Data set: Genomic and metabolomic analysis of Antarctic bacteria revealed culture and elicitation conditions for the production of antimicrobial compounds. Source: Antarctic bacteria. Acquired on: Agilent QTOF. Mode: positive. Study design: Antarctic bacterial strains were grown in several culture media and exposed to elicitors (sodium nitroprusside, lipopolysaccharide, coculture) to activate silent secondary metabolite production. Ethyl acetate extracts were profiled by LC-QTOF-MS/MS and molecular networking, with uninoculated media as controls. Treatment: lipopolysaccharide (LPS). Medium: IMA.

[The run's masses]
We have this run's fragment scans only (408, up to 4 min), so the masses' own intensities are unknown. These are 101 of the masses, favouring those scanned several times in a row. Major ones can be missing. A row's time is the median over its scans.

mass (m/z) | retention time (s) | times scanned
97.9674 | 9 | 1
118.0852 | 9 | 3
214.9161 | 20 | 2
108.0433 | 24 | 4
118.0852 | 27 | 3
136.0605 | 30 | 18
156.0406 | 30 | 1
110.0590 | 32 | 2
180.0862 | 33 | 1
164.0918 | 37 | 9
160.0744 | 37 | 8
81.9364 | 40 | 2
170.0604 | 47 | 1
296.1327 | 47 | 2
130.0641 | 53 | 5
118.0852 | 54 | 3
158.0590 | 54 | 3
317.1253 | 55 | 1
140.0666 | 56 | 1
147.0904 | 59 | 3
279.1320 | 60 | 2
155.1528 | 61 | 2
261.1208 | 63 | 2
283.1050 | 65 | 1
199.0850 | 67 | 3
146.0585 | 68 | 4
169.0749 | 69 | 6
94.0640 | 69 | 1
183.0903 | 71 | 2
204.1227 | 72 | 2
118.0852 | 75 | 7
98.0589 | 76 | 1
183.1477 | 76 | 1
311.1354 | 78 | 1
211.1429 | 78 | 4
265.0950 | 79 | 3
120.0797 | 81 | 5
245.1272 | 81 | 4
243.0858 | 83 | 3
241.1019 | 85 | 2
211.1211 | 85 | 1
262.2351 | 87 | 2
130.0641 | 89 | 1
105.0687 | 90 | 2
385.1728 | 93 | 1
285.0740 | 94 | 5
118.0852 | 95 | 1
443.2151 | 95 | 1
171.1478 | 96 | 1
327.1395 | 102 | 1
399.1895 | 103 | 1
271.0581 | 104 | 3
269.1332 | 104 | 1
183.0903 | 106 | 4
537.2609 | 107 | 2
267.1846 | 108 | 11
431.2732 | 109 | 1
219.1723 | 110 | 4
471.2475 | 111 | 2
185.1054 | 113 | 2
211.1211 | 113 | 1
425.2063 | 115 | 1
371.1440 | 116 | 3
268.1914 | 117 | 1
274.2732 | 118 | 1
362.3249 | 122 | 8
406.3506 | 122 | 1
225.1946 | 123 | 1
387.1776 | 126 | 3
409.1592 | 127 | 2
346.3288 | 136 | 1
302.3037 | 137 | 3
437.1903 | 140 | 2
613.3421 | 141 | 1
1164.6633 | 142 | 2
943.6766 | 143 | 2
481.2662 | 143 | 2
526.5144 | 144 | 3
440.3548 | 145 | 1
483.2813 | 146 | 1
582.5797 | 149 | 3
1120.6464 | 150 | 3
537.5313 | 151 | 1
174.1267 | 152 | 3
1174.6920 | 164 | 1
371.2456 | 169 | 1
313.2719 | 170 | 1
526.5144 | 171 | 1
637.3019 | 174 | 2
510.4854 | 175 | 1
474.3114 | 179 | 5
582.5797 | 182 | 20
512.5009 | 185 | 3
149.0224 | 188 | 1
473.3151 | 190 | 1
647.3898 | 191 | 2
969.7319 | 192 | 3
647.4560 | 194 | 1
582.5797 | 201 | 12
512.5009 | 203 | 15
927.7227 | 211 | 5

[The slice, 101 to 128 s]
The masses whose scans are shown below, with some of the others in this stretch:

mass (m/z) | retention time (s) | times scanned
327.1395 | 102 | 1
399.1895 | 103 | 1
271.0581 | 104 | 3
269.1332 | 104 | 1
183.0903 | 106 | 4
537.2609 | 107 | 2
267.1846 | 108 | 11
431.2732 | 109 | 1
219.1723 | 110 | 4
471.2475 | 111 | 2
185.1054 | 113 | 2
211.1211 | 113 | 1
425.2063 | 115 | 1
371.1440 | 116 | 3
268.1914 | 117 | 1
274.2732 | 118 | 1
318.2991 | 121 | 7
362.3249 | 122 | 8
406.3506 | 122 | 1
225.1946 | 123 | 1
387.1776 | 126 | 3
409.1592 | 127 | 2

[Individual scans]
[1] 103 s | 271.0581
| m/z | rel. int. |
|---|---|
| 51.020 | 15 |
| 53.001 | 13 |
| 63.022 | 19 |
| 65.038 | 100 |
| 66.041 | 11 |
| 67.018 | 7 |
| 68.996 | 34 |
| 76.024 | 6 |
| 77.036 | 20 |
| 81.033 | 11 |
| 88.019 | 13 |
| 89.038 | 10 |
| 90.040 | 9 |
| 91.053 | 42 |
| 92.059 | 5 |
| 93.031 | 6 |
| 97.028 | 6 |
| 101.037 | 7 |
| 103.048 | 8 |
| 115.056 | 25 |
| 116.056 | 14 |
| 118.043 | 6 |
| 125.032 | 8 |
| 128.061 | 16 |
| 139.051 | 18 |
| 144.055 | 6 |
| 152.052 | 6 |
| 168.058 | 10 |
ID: Ion formula C15H11O5+; adduct and structure open.
Annotated peaks: 101.037 C8H5+ loss of C7H6O5; 97.028 C5H5O2+ loss of C10H6O3; 91.053 C7H7+ loss of C8H4O5; 89.038 C7H5+ loss of C8H6O5; 81.033 C5H5O+ loss of C10H6O4; 68.996 C3HO2+; 67.018 C4H3O+; 65.038 C5H5+; 63.022 C5H3+; 53.001 C3HO+

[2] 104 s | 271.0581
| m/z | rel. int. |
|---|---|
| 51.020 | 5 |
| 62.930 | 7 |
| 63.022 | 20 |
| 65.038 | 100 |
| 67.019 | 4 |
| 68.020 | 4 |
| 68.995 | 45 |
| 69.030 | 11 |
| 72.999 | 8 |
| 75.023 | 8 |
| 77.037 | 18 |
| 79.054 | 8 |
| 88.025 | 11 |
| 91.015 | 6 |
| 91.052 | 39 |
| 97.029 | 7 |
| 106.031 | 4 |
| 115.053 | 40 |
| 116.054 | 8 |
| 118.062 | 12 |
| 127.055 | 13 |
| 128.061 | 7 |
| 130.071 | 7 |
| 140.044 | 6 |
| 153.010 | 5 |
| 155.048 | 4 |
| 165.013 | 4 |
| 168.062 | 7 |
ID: Ion formula C15H11O5+; adduct and structure open.
Annotated peaks: 155.048 C11H7O+ loss of C4H4O4; 127.055 C10H7+ loss of C5H4O5; 115.053 C9H7+ loss of C6H4O5; 97.029 C5H5O2+ loss of C10H6O3; 91.052 C7H7+ loss of C8H4O5; 77.037 C6H5+ loss of C9H6O5; 68.995 C3HO2+; 67.019 C4H3O+; 65.038 C5H5+; 63.022 C5H3+

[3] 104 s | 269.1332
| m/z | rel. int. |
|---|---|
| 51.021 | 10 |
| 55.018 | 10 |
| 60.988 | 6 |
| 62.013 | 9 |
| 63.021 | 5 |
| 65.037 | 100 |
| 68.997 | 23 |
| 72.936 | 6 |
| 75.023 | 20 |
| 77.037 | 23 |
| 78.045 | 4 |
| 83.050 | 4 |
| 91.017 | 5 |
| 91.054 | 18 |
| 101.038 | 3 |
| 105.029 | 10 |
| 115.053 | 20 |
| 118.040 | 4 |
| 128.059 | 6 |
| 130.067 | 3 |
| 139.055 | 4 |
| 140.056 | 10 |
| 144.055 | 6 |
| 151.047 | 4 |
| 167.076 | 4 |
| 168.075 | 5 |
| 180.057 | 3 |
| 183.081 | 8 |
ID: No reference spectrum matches. Ranked ion formulas (unconfirmed): C9H21N2O7+ 0.09. Low-mass fragments fit 55.018 C3H3O+.

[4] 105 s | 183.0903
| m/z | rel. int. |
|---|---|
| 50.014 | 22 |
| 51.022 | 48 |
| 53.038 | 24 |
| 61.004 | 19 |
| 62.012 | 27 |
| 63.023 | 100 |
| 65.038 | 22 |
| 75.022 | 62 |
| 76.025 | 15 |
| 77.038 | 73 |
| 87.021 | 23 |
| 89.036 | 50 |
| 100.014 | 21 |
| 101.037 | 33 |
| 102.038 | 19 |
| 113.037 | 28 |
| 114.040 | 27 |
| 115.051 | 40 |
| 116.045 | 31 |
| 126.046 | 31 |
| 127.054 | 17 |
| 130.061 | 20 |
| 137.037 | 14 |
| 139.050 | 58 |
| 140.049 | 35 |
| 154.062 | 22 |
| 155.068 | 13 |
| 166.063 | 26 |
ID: Ion C12H11N2+, likely [M+H]+ of C12H10N2; structure open.
Structure candidates for C12H10N2 [M+H]+, most likely first: 5,10-dihydrophenazine, c1ccc2c(c1)Nc1ccccc1N2, p=0.07; 9H-carbazol-3-amine, Nc1ccc2[nH]c3ccccc3c2c1, p=0.05; none of these, p=0.88
Annotated peaks: 166.063 C12H8N+ loss of NH3; 140.049 C10H6N+ loss of C2H5N; 127.054 C10H7+ loss of C2H4N2; 113.037 C9H5+ loss of C3H6N2; 101.037 C8H5+ loss of C4H6N2; 77.038 C6H5+ loss of C6H6N2; 65.038 C5H5+ loss of C7H6N2; 63.023 C5H3+ loss of C7H8N2; 53.038 C4H5+ loss of C8H6N2; 51.022 C4H3+ loss of C8H8N2

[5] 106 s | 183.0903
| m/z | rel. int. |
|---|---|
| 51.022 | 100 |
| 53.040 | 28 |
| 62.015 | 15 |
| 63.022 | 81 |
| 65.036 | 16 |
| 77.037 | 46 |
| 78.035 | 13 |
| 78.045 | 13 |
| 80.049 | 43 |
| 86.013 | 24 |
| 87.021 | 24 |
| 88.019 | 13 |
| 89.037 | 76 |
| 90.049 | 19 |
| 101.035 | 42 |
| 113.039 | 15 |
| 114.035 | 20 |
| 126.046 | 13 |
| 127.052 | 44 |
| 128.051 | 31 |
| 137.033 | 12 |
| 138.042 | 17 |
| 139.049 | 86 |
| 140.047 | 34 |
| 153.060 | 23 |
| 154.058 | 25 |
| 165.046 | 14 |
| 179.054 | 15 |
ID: Ion C12H11N2+, likely [M+H]+ of C12H10N2; structure open.
Structure candidates for C12H10N2 [M+H]+, most likely first: 5,10-dihydrophenazine, c1ccc2c(c1)Nc1ccccc1N2, p=0.07; 9H-carbazol-3-amine, Nc1ccc2[nH]c3ccccc3c2c1, p=0.05; none of these, p=0.88
Annotated peaks: 127.052 C10H7+ loss of C2H4N2; 113.039 C9H5+ loss of C3H6N2; 89.037 C7H5+ loss of C5H6N2; 80.049 C5H6N+ loss of C7H5N; 78.035 C5H4N+ loss of C7H7N; 77.037 C6H5+ loss of C6H6N2; 63.022 C5H3+ loss of C7H8N2; 53.040 C4H5+ loss of C8H6N2; 51.022 C4H3+ loss of C8H8N2

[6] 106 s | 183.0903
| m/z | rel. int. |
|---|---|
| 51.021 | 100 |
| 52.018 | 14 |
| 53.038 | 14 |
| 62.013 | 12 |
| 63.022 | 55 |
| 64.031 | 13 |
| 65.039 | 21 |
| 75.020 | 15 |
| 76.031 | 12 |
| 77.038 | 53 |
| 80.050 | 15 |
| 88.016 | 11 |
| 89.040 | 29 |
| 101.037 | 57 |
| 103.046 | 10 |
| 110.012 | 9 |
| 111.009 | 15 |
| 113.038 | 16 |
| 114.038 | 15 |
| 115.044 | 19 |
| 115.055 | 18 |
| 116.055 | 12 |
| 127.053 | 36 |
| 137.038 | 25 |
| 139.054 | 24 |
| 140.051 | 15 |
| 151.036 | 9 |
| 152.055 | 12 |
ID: Ion C12H11N2+, likely [M+H]+ of C12H10N2; structure open.
Annotated peaks: 140.051 C10H6N+ loss of C2H5N; 139.054 C11H7+ loss of CH4N2; 127.053 C10H7+ loss of C2H4N2; 115.055 C9H7+ loss of C3H4N2; 113.038 C9H5+ loss of C3H6N2; 101.037 C8H5+ loss of C4H6N2; 89.040 C7H5+ loss of C5H6N2; 80.050 C5H6N+ loss of C7H5N; 77.038 C6H5+ loss of C6H6N2; 65.039 C5H5+ loss of C7H6N2; 63.022 C5H3+ loss of C7H8N2; 53.038 C4H5+ loss of C8H6N2; 52.018 C3H2N+ loss of C9H9N; 51.021 C4H3+ loss of C8H8N2

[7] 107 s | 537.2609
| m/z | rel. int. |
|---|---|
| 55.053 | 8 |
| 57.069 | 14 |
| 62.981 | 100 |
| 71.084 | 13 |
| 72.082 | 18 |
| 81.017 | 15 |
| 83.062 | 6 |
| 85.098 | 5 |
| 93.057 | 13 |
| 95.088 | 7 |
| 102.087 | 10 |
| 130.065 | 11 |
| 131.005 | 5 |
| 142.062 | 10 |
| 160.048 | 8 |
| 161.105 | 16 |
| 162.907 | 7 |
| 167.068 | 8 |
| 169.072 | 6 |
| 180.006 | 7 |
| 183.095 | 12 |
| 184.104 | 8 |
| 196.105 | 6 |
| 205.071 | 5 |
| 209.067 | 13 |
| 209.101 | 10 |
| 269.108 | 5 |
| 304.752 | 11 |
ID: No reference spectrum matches. No formula scored well. Low-mass fragments fit 72.082 C4H10N+, 71.084 C5H11+, 57.069 C4H9+, 55.053 C4H7+.

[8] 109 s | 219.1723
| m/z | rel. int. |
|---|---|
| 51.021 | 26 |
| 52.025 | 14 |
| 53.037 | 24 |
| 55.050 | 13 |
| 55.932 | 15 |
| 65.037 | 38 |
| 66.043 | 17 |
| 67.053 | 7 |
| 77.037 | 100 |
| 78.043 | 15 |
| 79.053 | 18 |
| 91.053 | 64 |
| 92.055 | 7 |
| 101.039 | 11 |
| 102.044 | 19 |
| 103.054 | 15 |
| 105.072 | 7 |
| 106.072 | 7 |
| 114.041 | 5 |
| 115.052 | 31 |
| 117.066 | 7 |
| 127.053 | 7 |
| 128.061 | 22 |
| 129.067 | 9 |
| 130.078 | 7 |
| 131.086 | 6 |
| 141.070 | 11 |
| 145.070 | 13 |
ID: Ion formula C15H23O+; adduct and structure open.
Annotated peaks: 131.086 C10H11+ loss of C5H12O; 115.052 C9H7+; 103.054 C8H7+ loss of C7H16O; 101.039 C8H5+; 91.053 C7H7+ loss of C8H16O; 79.053 C6H7+ loss of C9H16O; 77.037 C6H5+ loss of C9H18O; 67.053 C5H7+ loss of C10H16O; 65.037 C5H5+ loss of C10H18O; 51.021 C4H3+ loss of C11H20O

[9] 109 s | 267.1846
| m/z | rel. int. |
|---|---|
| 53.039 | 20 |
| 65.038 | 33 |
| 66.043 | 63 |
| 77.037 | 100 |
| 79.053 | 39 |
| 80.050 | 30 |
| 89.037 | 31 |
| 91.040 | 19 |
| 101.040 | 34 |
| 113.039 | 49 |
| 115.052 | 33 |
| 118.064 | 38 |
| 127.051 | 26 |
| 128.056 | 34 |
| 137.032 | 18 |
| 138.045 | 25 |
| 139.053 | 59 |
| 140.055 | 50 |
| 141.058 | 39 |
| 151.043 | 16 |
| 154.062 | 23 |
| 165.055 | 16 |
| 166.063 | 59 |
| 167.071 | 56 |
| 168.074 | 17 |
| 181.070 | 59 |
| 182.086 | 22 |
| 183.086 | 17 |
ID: Ion formula C18H23N2+; adduct and structure open. This scan alone may not settle the call.
Annotated peaks: 166.063 C12H8N+ loss of C6H15N; 139.053 C11H7+ loss of C7H16N2; 118.064 C8H8N+ loss of C10H15N; 115.052 C9H7+ loss of C9H16N2; 113.039 C9H5+ loss of C9H18N2; 89.037 C7H5+ loss of C11H18N2; 80.050 C5H6N+ loss of C13H17N; 79.053 C6H7+ loss of C12H16N2; 77.037 C6H5+ loss of C12H18N2; 65.038 C5H5+; 53.039 C4H5+

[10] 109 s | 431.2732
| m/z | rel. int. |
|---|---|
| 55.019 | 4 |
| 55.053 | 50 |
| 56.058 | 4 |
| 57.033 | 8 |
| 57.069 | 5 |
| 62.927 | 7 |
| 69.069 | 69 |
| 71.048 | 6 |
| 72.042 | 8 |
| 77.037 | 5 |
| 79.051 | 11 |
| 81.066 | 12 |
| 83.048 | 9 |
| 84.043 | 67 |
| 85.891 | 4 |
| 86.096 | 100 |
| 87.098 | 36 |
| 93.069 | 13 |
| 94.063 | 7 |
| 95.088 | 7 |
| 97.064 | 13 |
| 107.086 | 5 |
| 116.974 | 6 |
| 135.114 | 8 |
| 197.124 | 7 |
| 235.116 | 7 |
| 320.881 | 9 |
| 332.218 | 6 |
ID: Ion C21H39N2O7+, likely [M+H]+ of C21H38N2O7; structure open.
Structure candidates for C21H38N2O7 [M+H]+, most likely first: CCCCCCCC(O)CC(=O)NC(CC(C)C)C(=O)NC(CCC(=O)O)C(=O)O (in silico), p=0.09; CCCCCCCC(O)CC(=O)CC(C)CC(N)C(=O)NC(CCC(=O)O)C(=O)O, p=0.04; none of these, p=0.87
Annotated peaks: 235.116 C10H19O6+ loss of C11H20N2O; 135.114 C5H15N2O2+; 107.086 C8H11+; 97.064 C6H9O+; 94.063 C6H8N+; 93.069 C7H9+; 86.096 C5H12N+; 84.043 C4H6NO+; 83.048 C5H7O+; 77.037 C6H5+; 71.048 C4H7O+; 69.069 C5H9+; 57.069 C4H9+; 57.033 C3H5O+; 55.053 C4H7+; 55.019 C3H3O+

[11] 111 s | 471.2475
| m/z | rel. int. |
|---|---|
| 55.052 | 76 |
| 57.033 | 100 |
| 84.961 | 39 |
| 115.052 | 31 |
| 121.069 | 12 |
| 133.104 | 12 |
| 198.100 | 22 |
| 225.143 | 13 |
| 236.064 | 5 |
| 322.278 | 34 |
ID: Best ion formula, uncertain: C26H35N2O6+.

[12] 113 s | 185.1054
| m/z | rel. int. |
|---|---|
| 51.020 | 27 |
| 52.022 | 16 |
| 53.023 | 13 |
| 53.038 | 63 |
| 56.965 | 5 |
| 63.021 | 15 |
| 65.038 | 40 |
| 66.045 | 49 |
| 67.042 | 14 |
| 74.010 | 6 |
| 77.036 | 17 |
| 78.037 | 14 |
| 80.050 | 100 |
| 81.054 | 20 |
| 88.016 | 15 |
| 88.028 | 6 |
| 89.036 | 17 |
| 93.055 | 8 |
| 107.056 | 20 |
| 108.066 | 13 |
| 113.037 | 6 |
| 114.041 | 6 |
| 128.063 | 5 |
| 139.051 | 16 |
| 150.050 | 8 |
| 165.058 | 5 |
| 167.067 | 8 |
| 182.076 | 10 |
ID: Ion C12H13N2+, likely [M+H]+ of C12H12N2; structure open. This scan alone may not settle the call.
Structure candidates for C12H12N2 [M+H]+, most likely first: N-Phenyl-1,4-benzenediamine, Nc1ccc(Nc2ccccc2)cc1, p=0.20; 2-N-phenylbenzene-1,2-diamine, Nc1ccccc1Nc1ccccc1, p=0.04; none of these, p=0.76
Annotated peaks: 113.037 C9H5+ loss of C3H8N2; 80.050 C5H6N+ loss of C7H7N; 65.038 C5H5+ loss of C7H8N2; 63.021 C5H3+ loss of C7H10N2; 53.038 C4H5+ loss of C8H8N2

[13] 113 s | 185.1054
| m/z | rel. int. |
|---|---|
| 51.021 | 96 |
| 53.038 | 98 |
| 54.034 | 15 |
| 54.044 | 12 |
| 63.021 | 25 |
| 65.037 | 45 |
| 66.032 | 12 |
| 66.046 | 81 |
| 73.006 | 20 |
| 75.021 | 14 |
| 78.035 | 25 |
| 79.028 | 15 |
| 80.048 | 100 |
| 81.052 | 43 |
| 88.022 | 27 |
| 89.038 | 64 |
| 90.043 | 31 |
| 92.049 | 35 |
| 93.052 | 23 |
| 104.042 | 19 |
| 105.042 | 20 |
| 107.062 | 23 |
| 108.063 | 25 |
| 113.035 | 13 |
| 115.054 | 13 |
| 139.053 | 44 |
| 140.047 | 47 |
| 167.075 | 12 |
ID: Ion C12H13N2+, likely [M+H]+ of C12H12N2; structure open.
Annotated peaks: 139.053 C11H7+ loss of CH6N2; 115.054 C9H7+ loss of C3H6N2; 92.049 C6H6N+ loss of C6H7N; 89.038 C7H5+ loss of C5H8N2; 80.048 C5H6N+ loss of C7H7N; 79.028 C4H3N2+ loss of C8H10; 78.035 C5H4N+ loss of C7H9N; 65.037 C5H5+ loss of C7H8N2; 63.021 C5H3+ loss of C7H10N2; 54.034 C3H4N+ loss of C9H9N; 53.038 C4H5+ loss of C8H8N2

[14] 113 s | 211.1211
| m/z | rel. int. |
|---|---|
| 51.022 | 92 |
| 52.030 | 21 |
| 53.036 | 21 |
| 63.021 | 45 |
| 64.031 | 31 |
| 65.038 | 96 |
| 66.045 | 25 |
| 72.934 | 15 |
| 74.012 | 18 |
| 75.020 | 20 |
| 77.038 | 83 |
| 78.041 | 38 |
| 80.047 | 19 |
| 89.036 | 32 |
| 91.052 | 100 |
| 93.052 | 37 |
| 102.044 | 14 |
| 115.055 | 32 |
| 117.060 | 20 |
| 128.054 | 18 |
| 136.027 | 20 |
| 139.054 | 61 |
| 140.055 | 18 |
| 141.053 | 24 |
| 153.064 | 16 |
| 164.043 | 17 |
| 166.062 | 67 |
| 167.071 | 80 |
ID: Ion C14H15N2+, likely [M+H]+ of C14H14N2; structure open.
Structure candidates for C14H14N2 [M+H]+, most likely first: N,N-diphenylaziridin-1-amine, c1ccc(N(c2ccccc2)N2CC2)cc1, p=0.07; 2-ethenyl-1,1-diphenylhydrazine, C=CNN(c1ccccc1)c1ccccc1, p=0.05; none of these, p=0.88
Annotated peaks: 139.054 C11H7+ loss of C3H8N2; 115.055 C9H7+ loss of C5H8N2; 77.038 C6H5+ loss of C8H10N2; 65.038 C5H5+ loss of C9H10N2; 63.021 C5H3+ loss of C9H12N2; 51.022 C4H3+ loss of C10H12N2

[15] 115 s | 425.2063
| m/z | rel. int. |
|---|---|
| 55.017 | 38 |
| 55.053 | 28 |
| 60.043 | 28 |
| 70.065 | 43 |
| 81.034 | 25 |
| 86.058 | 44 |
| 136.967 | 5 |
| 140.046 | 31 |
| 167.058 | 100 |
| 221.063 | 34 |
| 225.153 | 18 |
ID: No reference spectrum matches. No formula scored well. Low-mass fragments fit 70.065 C4H8N+, 60.043 C2H6NO+, 55.053 C4H7+, 55.017 C3H3O+. Commonly read as 70.065 (proline immonium), though other structures fit.

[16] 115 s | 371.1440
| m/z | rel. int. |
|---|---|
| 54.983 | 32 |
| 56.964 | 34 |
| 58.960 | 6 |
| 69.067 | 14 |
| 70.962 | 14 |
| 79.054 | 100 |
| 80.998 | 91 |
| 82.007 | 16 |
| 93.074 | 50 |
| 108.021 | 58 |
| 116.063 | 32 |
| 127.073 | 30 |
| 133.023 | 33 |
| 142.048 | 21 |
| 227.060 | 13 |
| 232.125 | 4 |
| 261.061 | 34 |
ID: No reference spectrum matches. Ranked ion formulas (unconfirmed): C16H23N2O8+ 0.15.

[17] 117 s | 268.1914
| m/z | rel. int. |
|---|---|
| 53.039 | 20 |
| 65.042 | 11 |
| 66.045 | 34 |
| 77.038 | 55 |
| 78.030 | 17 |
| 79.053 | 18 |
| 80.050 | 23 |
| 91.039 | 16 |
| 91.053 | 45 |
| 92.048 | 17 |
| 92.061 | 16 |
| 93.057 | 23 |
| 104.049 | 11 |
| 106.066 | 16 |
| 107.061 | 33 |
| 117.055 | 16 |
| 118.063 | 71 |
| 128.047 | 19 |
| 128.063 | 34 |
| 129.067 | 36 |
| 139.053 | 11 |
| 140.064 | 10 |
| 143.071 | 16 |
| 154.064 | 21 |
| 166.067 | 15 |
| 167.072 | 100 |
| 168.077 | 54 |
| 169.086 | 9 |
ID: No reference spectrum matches. No formula scored well. Low-mass fragments fit 106.066 C7H8N+, 80.050 C5H6N+, 53.039 C4H5+.

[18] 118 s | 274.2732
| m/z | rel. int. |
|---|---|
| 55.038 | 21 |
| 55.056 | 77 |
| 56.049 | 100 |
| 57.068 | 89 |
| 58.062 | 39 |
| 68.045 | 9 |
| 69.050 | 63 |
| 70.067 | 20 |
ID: Ion formula C16H36NO2+; adduct and structure open. This scan alone may not settle the call. Some main peaks are unassigned, so the spectrum may be mixed.

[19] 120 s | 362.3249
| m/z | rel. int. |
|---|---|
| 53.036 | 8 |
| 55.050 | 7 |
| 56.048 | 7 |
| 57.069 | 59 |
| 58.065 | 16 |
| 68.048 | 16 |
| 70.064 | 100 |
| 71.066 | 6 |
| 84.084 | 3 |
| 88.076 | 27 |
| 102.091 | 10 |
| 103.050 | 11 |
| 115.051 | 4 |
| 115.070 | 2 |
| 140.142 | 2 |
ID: Ion C20H44NO4+, likely [M+H]+ of C20H43NO4; structure open. Class: Organonitrogen compounds.
Structure candidates for C20H43NO4 [M+H]+, most likely first: CCCCCCCCCCCCN(CCOCCO)CCOCCO, p=0.22; CCCCCCCCCCCCOCCOCCN(CCO)CCO (in silico), p=0.05; none of these, p=0.73
Annotated peaks: 102.091 C5H12NO+; 88.076 C4H10NO+; 70.064 C4H8N+; 68.048 C4H6N+; 58.065 C3H8N+; 57.069 C4H9+; 56.048 C3H6N+

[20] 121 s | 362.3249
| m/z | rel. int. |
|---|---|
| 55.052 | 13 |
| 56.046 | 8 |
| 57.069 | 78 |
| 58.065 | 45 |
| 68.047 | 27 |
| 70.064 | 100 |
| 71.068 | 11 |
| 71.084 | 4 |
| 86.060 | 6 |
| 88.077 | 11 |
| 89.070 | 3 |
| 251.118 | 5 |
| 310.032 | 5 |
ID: Ion C20H44NO4+, likely [M+H]+ of C20H43NO4; structure open. Class: Organonitrogen compounds.
Structure candidates for C20H43NO4 [M+H]+, most likely first: CCCCCCCCCCCCN(CCOCCO)CCOCCO, p=0.22; CCCCCCCCCCCCOCCOCCN(CCO)CCO (in silico), p=0.05; none of these, p=0.73
Annotated peaks: 88.077 C4H10NO+; 86.060 C4H8NO+; 70.064 C4H8N+; 58.065 C3H8N+; 57.069 C4H9+

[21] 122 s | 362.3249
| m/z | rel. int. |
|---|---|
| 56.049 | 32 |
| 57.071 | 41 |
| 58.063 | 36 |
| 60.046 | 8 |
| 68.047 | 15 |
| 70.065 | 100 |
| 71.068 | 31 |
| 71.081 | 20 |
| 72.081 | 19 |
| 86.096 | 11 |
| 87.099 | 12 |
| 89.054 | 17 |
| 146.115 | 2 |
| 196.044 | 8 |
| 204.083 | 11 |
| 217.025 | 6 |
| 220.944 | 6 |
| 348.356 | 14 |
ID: Ion C20H44NO4+, likely [M+H]+ of C20H43NO4; structure open. Class: Organonitrogen compounds. This scan alone may not settle the call.
Annotated peaks: 86.096 C5H12N+; 72.081 C4H10N+; 70.065 C4H8N+; 58.063 C3H8N+; 57.071 C4H9+; 56.049 C3H6N+

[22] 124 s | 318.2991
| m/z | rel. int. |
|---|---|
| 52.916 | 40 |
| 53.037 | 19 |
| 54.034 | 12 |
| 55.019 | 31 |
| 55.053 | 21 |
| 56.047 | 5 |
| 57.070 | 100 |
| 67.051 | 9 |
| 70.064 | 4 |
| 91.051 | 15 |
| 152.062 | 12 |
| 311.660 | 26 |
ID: Ion formula C18H40NO3+; adduct and structure open.
Structure candidates for C18H36O3 [M+NH4]+, most likely first: 2-hydroxyoctadecanoate, CCCCCCCCCCCCCCCCC(O)C(=O)O, p=0.19; none of these, p=0.81
Annotated peaks: 57.070 C4H9+; 55.053 C4H7+; 54.034 C3H4N+; 53.037 C4H5+

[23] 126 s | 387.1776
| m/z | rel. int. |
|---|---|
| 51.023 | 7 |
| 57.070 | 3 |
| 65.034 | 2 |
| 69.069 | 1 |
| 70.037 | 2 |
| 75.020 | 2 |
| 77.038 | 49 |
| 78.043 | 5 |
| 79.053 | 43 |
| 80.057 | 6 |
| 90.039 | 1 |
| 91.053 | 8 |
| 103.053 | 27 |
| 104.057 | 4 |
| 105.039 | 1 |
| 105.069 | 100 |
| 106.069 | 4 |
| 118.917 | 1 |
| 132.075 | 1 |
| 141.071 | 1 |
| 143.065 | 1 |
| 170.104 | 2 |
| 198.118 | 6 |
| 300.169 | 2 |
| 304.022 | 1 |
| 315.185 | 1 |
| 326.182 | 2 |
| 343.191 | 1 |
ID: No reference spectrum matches. No formula scored well. Low-mass fragments fit 77.038 C6H5+, 51.023 C4H3+.

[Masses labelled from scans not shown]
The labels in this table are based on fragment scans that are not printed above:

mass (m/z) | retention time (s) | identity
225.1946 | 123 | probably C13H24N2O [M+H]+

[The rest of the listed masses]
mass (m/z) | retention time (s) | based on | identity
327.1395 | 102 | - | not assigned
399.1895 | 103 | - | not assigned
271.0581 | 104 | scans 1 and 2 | C15H11O5+
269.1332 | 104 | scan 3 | not assigned
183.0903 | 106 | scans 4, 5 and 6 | probably C12H10N2 [M+H]+
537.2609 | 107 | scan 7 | not assigned
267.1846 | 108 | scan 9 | probably C18H23N2+
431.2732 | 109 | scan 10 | probably C21H38N2O7 [M+H]+
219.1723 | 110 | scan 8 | C15H23O+
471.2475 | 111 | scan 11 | tentatively C26H35N2O6+
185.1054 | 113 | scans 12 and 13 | probably C12H12N2 [M+H]+
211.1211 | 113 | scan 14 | probably C14H14N2 [M+H]+
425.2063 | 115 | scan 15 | not assigned
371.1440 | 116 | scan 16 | not assigned
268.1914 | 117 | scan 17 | not assigned
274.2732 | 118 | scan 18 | probably C16H36NO2+ (the spectrum may be mixed)
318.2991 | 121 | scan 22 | C18H40NO3+
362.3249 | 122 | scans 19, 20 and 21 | probably C20H43NO4 [M+H]+
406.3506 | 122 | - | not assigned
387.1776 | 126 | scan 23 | not assigned
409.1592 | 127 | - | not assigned